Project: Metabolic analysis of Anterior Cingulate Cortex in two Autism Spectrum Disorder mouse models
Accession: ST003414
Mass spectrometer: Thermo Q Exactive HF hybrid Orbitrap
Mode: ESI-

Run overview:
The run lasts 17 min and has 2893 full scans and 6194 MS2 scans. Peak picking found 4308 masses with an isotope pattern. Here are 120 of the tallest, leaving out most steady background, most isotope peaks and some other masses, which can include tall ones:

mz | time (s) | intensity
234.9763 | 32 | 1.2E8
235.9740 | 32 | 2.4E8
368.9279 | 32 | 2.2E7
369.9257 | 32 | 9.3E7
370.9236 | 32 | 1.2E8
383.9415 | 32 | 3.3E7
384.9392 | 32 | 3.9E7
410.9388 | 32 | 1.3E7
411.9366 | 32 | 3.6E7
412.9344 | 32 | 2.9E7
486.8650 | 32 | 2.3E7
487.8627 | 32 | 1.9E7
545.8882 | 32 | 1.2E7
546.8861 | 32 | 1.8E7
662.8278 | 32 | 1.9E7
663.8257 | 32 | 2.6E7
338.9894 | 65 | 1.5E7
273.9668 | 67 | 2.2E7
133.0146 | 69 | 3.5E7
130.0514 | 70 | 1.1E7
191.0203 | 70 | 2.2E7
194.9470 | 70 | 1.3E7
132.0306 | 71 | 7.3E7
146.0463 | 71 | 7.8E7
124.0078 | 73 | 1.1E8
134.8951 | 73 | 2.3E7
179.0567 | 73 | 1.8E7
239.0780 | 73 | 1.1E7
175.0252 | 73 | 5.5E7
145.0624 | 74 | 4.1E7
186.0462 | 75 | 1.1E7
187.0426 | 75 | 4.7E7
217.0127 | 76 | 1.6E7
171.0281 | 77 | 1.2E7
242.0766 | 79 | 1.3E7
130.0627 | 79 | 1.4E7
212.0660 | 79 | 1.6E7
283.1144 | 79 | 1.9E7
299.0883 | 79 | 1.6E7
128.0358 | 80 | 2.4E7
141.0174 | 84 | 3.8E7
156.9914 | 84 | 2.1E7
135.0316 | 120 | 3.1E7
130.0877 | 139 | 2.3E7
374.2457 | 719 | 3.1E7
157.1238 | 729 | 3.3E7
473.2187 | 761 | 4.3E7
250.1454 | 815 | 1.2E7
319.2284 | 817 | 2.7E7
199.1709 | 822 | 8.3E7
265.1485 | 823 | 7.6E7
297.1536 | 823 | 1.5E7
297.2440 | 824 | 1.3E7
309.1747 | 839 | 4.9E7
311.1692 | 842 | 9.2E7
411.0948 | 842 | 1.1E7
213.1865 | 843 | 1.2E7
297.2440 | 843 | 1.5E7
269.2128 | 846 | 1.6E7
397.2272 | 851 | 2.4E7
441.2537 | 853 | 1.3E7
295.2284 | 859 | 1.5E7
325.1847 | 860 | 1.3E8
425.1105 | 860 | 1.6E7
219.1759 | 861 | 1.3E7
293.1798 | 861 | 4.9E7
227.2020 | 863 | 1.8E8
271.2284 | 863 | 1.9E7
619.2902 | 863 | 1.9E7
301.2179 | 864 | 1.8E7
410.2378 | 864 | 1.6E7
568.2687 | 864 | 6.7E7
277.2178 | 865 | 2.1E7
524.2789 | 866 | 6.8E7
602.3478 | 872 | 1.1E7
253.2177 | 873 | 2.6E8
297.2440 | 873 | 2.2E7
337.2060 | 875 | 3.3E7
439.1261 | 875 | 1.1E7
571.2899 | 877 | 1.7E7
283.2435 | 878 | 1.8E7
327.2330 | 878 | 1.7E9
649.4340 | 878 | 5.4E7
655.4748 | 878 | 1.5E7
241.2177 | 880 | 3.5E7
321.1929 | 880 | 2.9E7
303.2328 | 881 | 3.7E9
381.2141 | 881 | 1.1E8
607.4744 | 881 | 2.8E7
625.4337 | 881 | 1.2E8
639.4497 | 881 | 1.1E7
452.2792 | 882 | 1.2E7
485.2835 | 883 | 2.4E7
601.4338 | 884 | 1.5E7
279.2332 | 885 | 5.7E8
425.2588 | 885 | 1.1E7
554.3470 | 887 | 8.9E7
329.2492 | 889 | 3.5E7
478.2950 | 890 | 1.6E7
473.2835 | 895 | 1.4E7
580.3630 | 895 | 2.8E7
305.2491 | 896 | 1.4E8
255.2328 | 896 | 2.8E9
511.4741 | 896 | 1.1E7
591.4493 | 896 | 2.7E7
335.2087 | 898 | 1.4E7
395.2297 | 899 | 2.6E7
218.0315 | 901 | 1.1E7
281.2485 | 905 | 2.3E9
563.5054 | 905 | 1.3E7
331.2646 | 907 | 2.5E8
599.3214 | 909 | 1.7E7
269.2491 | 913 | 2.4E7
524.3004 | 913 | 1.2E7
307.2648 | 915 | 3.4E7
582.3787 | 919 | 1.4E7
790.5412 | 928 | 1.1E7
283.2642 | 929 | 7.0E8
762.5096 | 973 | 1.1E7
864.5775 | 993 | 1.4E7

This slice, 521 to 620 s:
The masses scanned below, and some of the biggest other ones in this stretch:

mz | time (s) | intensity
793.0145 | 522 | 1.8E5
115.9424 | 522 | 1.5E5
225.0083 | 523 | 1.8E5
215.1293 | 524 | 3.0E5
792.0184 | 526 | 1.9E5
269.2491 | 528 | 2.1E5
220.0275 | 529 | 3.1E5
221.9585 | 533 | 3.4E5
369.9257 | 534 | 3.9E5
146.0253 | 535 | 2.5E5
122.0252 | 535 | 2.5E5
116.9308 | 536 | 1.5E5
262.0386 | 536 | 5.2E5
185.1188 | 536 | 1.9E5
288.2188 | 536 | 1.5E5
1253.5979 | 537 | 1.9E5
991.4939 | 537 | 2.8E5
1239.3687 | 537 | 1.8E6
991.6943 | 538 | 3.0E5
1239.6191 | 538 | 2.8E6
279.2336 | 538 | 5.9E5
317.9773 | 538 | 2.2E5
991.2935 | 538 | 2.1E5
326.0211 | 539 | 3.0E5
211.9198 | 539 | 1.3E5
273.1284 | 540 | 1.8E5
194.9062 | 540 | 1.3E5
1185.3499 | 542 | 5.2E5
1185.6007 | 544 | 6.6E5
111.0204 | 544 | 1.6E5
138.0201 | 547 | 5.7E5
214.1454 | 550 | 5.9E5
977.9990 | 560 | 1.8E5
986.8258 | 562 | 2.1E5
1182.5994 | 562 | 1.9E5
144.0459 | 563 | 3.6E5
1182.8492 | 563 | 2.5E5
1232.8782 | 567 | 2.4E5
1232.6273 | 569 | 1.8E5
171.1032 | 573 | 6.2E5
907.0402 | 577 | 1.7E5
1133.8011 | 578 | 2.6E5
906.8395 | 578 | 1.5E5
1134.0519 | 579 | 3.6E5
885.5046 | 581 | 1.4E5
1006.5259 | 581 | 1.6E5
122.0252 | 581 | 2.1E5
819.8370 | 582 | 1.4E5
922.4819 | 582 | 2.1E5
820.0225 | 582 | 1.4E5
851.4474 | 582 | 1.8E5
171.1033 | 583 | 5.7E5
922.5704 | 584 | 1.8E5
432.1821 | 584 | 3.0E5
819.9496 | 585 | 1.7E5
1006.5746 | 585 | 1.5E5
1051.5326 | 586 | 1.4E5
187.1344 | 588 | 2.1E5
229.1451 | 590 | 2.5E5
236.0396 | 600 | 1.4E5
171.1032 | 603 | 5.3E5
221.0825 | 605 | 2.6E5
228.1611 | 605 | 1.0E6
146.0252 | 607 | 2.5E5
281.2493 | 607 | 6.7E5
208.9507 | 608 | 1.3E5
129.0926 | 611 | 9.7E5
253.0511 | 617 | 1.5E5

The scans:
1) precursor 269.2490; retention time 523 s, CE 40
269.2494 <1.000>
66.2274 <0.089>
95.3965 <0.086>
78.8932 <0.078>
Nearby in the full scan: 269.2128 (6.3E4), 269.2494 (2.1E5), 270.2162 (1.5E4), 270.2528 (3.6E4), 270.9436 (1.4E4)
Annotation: The ion is C17H33O2-. A better scan would help confirm this.

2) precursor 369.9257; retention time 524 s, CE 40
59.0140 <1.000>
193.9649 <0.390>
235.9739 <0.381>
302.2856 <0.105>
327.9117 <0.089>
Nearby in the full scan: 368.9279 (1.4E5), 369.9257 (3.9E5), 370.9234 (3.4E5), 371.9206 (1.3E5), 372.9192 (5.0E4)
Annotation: Likely inorganic or metal-containing ion. Confidence 0.80.

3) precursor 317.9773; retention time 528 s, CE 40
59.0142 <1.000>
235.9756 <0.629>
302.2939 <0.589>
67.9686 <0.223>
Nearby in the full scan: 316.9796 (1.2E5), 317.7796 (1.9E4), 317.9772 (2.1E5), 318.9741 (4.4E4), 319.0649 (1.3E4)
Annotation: Likely salt cluster ion: C6H11NO8PNaK-. Confidence 0.83.

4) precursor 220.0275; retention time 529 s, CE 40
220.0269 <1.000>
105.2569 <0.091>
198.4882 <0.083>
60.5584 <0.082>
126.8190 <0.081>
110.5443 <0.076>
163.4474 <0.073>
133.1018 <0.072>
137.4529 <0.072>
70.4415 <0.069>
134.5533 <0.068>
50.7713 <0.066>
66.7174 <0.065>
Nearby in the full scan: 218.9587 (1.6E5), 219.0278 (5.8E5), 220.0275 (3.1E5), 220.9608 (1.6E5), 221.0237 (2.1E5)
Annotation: Likely inorganic or metal-containing ion. A better scan would help confirm this. Confidence 0.78.

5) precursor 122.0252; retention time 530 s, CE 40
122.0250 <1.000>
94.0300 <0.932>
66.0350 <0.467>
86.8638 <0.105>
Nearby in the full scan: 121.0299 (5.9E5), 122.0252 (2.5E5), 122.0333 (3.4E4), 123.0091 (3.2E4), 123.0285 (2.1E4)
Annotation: Likely formula C6H5NO2 ([M-H]-, ion C6H4NO2-). Confidence 0.88.
Fragment ions: 122.0250: C6H4NO2- (precursor); 94.0300: C5H4NO- loss of CO; 66.0350: C4H4N- loss of C2O2

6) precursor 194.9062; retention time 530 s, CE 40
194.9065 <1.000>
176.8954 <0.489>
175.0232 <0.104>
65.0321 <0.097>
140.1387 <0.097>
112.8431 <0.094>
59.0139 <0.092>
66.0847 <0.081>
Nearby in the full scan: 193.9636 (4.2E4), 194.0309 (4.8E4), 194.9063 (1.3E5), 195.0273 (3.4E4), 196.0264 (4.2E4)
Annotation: Likely inorganic or metal-containing ion. A better scan would help confirm this. Confidence 0.78.

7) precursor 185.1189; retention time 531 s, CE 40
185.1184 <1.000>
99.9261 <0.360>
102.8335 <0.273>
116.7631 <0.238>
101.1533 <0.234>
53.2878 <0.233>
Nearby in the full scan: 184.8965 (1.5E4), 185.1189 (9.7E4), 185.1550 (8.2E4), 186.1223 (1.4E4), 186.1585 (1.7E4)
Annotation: Ion formula probably C10H17O3-. A better scan would help confirm this. The spectrum may be mixed.

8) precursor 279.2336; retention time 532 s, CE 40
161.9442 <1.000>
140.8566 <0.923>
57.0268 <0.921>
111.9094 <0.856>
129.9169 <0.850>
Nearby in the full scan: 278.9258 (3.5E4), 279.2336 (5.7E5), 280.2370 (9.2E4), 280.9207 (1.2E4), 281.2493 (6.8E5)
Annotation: Ion formula probably C18H31O2-. Much of the strong signal is not assigned to this ion.

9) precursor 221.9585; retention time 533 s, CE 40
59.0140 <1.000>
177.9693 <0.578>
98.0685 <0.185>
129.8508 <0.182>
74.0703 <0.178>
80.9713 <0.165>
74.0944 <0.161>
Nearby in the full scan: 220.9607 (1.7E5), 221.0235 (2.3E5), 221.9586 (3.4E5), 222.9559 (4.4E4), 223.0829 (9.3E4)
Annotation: Neutral losses: CO2 to 177.9693. No formula scored well. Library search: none.

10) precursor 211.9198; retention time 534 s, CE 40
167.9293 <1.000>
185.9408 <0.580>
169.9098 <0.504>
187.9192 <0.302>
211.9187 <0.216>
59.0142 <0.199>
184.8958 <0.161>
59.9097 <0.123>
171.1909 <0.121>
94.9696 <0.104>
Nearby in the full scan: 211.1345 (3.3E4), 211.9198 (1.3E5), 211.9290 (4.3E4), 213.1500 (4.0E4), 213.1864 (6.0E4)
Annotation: Likely inorganic or metal-containing ion. Confidence 0.80.

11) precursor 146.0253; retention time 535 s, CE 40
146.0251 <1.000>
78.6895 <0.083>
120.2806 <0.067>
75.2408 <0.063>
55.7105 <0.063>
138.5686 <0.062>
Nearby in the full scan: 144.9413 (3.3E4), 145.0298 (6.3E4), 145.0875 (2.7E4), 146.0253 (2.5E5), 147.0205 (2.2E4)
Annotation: Ion formula probably C8H4NO2-. A better scan would help confirm this.

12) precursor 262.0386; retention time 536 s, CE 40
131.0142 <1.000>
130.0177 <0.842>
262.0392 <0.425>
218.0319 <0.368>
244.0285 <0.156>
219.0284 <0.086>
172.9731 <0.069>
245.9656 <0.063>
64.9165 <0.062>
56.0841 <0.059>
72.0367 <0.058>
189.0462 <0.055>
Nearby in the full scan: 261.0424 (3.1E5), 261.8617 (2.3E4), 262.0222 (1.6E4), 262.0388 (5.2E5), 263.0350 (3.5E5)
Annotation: Likely metal adduct ion. Confidence 0.60.

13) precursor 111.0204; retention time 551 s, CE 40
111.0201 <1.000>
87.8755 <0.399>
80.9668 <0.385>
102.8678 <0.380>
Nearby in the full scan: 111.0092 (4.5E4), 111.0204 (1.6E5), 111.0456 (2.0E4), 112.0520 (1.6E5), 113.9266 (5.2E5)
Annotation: Ion formula probably C4H3N2O2-.

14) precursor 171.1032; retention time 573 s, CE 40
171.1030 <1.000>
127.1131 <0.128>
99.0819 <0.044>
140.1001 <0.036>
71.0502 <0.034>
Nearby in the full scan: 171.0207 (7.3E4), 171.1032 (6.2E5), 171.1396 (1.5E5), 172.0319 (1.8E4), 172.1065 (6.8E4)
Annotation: The ion is C9H15O3-. Confidence 1.00.
Fragment ions: 171.1030: C9H15O3- (precursor); 127.1131: C8H15O- loss of CO2; 99.0819: C6H11O- loss of C3H4O2; 71.0502: C4H7O-

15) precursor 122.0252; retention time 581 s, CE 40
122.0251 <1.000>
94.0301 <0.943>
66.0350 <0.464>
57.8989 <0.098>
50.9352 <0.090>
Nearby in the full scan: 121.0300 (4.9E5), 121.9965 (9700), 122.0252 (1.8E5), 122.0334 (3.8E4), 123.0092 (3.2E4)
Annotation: Likely formula C6H5NO2 ([M-H]-, ion C6H4NO2-). Confidence 0.91.
Candidates for C6H5NO2 [M-H]-, with the chance of each: 4-oxo-1H-pyridine-2-carbaldehyde, O=Cc1cc(=O)cc[nH]1, p=0.07; 3-hydroxypyridine-2-carbaldehyde, O=Cc1ncccc1O, p=0.03; other, p=0.90
Fragment ions: 122.0251: C6H4NO2- (precursor); 94.0301: C5H4NO- loss of CO; 66.0350: C4H4N- loss of C2O2

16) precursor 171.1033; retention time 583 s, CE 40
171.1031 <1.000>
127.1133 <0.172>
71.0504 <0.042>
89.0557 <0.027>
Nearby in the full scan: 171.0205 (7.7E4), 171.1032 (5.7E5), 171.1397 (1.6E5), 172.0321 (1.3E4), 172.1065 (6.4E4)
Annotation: The ion is C9H15O3-. Confidence 0.91.
Fragment ions: 171.1031: C9H15O3- (precursor); 127.1133: C8H15O- loss of CO2; 71.0504: C4H7O-

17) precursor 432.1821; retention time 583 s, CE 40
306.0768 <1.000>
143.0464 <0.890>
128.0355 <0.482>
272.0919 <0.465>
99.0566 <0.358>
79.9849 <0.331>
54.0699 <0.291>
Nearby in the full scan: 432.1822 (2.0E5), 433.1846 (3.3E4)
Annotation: Likely formula C18H31N3O7S ([M-H]-, ion C18H30N3O7S-). Confidence 0.94. Class: Carboxylic acids and derivatives.
Candidates for C18H31N3O7S [M-H]-, with the chance of each: CCCCCC(CC=O)SCC(NC(=O)CCC(N)C(=O)O)C(=O)NCC(=O)O, p=0.19; other, p=0.81
Fragment ions: 306.0768: C10H16N3O6S-; 272.0919: C12H16O7-•; 143.0464: C5H7N2O3-; 128.0355: C5H6NO3-; 99.0566: C4H7N2O-

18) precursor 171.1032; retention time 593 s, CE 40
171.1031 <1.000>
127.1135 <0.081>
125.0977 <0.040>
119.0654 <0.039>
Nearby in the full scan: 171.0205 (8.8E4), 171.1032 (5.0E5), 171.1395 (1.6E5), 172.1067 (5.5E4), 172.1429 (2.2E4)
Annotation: The ion is C9H15O3-. Confidence 0.99.
Fragment ions: 171.1031: C9H15O3- (precursor); 127.1135: C8H15O- loss of CO2; 125.0977: C8H13O- loss of CH2O2

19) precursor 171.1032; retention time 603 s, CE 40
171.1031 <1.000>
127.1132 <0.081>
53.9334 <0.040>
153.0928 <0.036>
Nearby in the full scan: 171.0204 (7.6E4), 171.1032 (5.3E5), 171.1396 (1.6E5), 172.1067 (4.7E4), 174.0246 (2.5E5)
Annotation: The ion is C9H15O3-. Confidence 0.97.
Fragment ions: 171.1031: C9H15O3- (precursor); 153.0928: C9H13O2- loss of H2O; 127.1132: C8H15O- loss of CO2

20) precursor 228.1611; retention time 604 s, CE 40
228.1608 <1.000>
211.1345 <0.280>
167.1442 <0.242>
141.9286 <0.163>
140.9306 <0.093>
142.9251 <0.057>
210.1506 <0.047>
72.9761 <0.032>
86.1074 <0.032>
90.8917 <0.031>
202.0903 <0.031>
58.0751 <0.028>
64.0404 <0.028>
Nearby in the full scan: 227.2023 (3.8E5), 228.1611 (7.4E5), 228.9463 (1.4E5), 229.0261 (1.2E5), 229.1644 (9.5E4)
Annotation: Likely formula C12H23NO3 ([M-H]-, ion C12H22NO3-). Confidence 0.98.
Candidates for C12H23NO3 [M-H]-, with the chance of each: 12-amino-12-oxododecanoic acid, NC(=O)CCCCCCCCCCC(=O)O (in silico), p=0.20; other, p=0.80
Fragment ions: 228.1608: C12H22NO3- (precursor); 211.1345: C12H19O3- loss of NH3; 210.1506: C12H20NO2- loss of H2O; 167.1442: C11H19O- loss of CH3NO2; 64.0404: CH6NO2-

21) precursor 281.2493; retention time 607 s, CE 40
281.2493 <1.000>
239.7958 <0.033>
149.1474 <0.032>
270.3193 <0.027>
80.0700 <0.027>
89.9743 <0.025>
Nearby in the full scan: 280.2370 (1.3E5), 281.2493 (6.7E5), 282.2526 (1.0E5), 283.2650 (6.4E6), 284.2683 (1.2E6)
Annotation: The ion is C18H33O2-.

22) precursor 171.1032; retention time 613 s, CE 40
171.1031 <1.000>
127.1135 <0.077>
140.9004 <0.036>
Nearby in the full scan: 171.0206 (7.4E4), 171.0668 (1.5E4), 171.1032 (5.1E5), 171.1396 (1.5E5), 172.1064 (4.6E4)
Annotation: Ion formula probably C9H15O3-. Confidence 0.64.
Fragment ions: 171.1031: C9H15O3- (precursor); 127.1135: C8H15O- loss of CO2

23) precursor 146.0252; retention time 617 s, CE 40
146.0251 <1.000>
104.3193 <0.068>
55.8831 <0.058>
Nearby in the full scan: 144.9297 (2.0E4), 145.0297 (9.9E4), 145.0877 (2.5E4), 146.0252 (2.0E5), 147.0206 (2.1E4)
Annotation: Ion formula probably C8H4NO2-. A better scan would help confirm this.

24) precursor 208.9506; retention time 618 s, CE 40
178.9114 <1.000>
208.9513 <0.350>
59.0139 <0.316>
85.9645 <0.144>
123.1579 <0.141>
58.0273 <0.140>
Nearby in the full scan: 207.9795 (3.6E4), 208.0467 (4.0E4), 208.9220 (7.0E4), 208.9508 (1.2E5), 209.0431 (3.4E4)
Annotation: Likely inorganic or metal-containing ion. A better scan would help confirm this. Confidence 0.78. The spectrum may be mixed.

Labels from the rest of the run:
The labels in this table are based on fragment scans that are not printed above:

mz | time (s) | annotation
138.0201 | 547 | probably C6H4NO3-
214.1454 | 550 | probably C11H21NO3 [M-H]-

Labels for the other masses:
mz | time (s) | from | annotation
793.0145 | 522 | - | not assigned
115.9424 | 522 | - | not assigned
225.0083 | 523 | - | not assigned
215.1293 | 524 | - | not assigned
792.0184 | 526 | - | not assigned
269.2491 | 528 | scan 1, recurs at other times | probably C17H33O2- (perhaps background, or a peak's tail)
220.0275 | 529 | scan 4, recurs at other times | probably an inorganic or metal-containing ion (perhaps background, or a peak's tail)
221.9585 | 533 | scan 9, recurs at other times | not assigned (perhaps background, or a peak's tail)
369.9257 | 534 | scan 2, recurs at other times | probably an inorganic or metal-containing ion (perhaps background, or a peak's tail)
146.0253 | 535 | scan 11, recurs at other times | tentatively C8H4NO2- (perhaps background, or a peak's tail)
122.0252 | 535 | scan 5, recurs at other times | probably C6H5NO2 [M-H]- (perhaps background, or a peak's tail)
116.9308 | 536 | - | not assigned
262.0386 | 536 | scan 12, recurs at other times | probably a metal adduct ion (perhaps background, or a peak's tail)
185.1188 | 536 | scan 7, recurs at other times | tentatively C10H17O3- (the spectrum may be mixed) (perhaps background, or a peak's tail)
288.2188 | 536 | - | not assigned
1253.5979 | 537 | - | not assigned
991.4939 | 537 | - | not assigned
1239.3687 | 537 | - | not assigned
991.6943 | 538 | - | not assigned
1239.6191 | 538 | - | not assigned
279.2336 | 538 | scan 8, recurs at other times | tentatively C18H31O2- (the spectrum may be mixed) (perhaps background, or a peak's tail)
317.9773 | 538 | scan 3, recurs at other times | probably a salt cluster ion (perhaps background, or a peak's tail)
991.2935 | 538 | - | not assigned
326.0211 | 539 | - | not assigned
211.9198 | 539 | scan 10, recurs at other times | probably an inorganic or metal-containing ion (perhaps background, or a peak's tail)
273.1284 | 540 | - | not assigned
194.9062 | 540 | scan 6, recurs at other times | probably an inorganic or metal-containing ion (perhaps background, or a peak's tail)
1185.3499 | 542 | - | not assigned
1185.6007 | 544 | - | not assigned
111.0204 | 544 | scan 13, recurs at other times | tentatively C4H3N2O2- (perhaps background, or a peak's tail)
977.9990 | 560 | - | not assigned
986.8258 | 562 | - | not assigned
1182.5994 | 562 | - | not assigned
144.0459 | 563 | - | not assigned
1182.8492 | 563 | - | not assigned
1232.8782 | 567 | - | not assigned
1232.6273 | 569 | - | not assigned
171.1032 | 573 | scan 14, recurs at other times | C9H15O3- (perhaps background, or a peak's tail)
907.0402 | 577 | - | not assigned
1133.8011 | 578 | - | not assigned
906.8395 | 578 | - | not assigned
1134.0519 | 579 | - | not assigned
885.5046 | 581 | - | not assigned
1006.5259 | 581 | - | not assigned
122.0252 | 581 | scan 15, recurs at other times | probably C6H5NO2 [M-H]- (perhaps background, or a peak's tail)
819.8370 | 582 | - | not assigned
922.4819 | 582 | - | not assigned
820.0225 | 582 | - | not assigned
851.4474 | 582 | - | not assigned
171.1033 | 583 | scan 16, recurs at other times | C9H15O3- (perhaps background, or a peak's tail)
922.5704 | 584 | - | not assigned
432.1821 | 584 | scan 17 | probably C18H31N3O7S [M-H]-
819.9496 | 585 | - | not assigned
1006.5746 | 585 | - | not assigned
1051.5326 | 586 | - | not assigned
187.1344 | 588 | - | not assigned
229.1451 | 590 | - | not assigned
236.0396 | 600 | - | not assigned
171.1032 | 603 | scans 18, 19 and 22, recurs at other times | C9H15O3- (perhaps background, or a peak's tail)
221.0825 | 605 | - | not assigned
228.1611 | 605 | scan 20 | probably C12H23NO3 [M-H]-
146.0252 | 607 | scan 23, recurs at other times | tentatively C8H4NO2- (perhaps background, or a peak's tail)
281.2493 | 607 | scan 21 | probably C18H33O2-
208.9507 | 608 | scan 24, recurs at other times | probably an inorganic or metal-containing ion (perhaps background, or a peak's tail)
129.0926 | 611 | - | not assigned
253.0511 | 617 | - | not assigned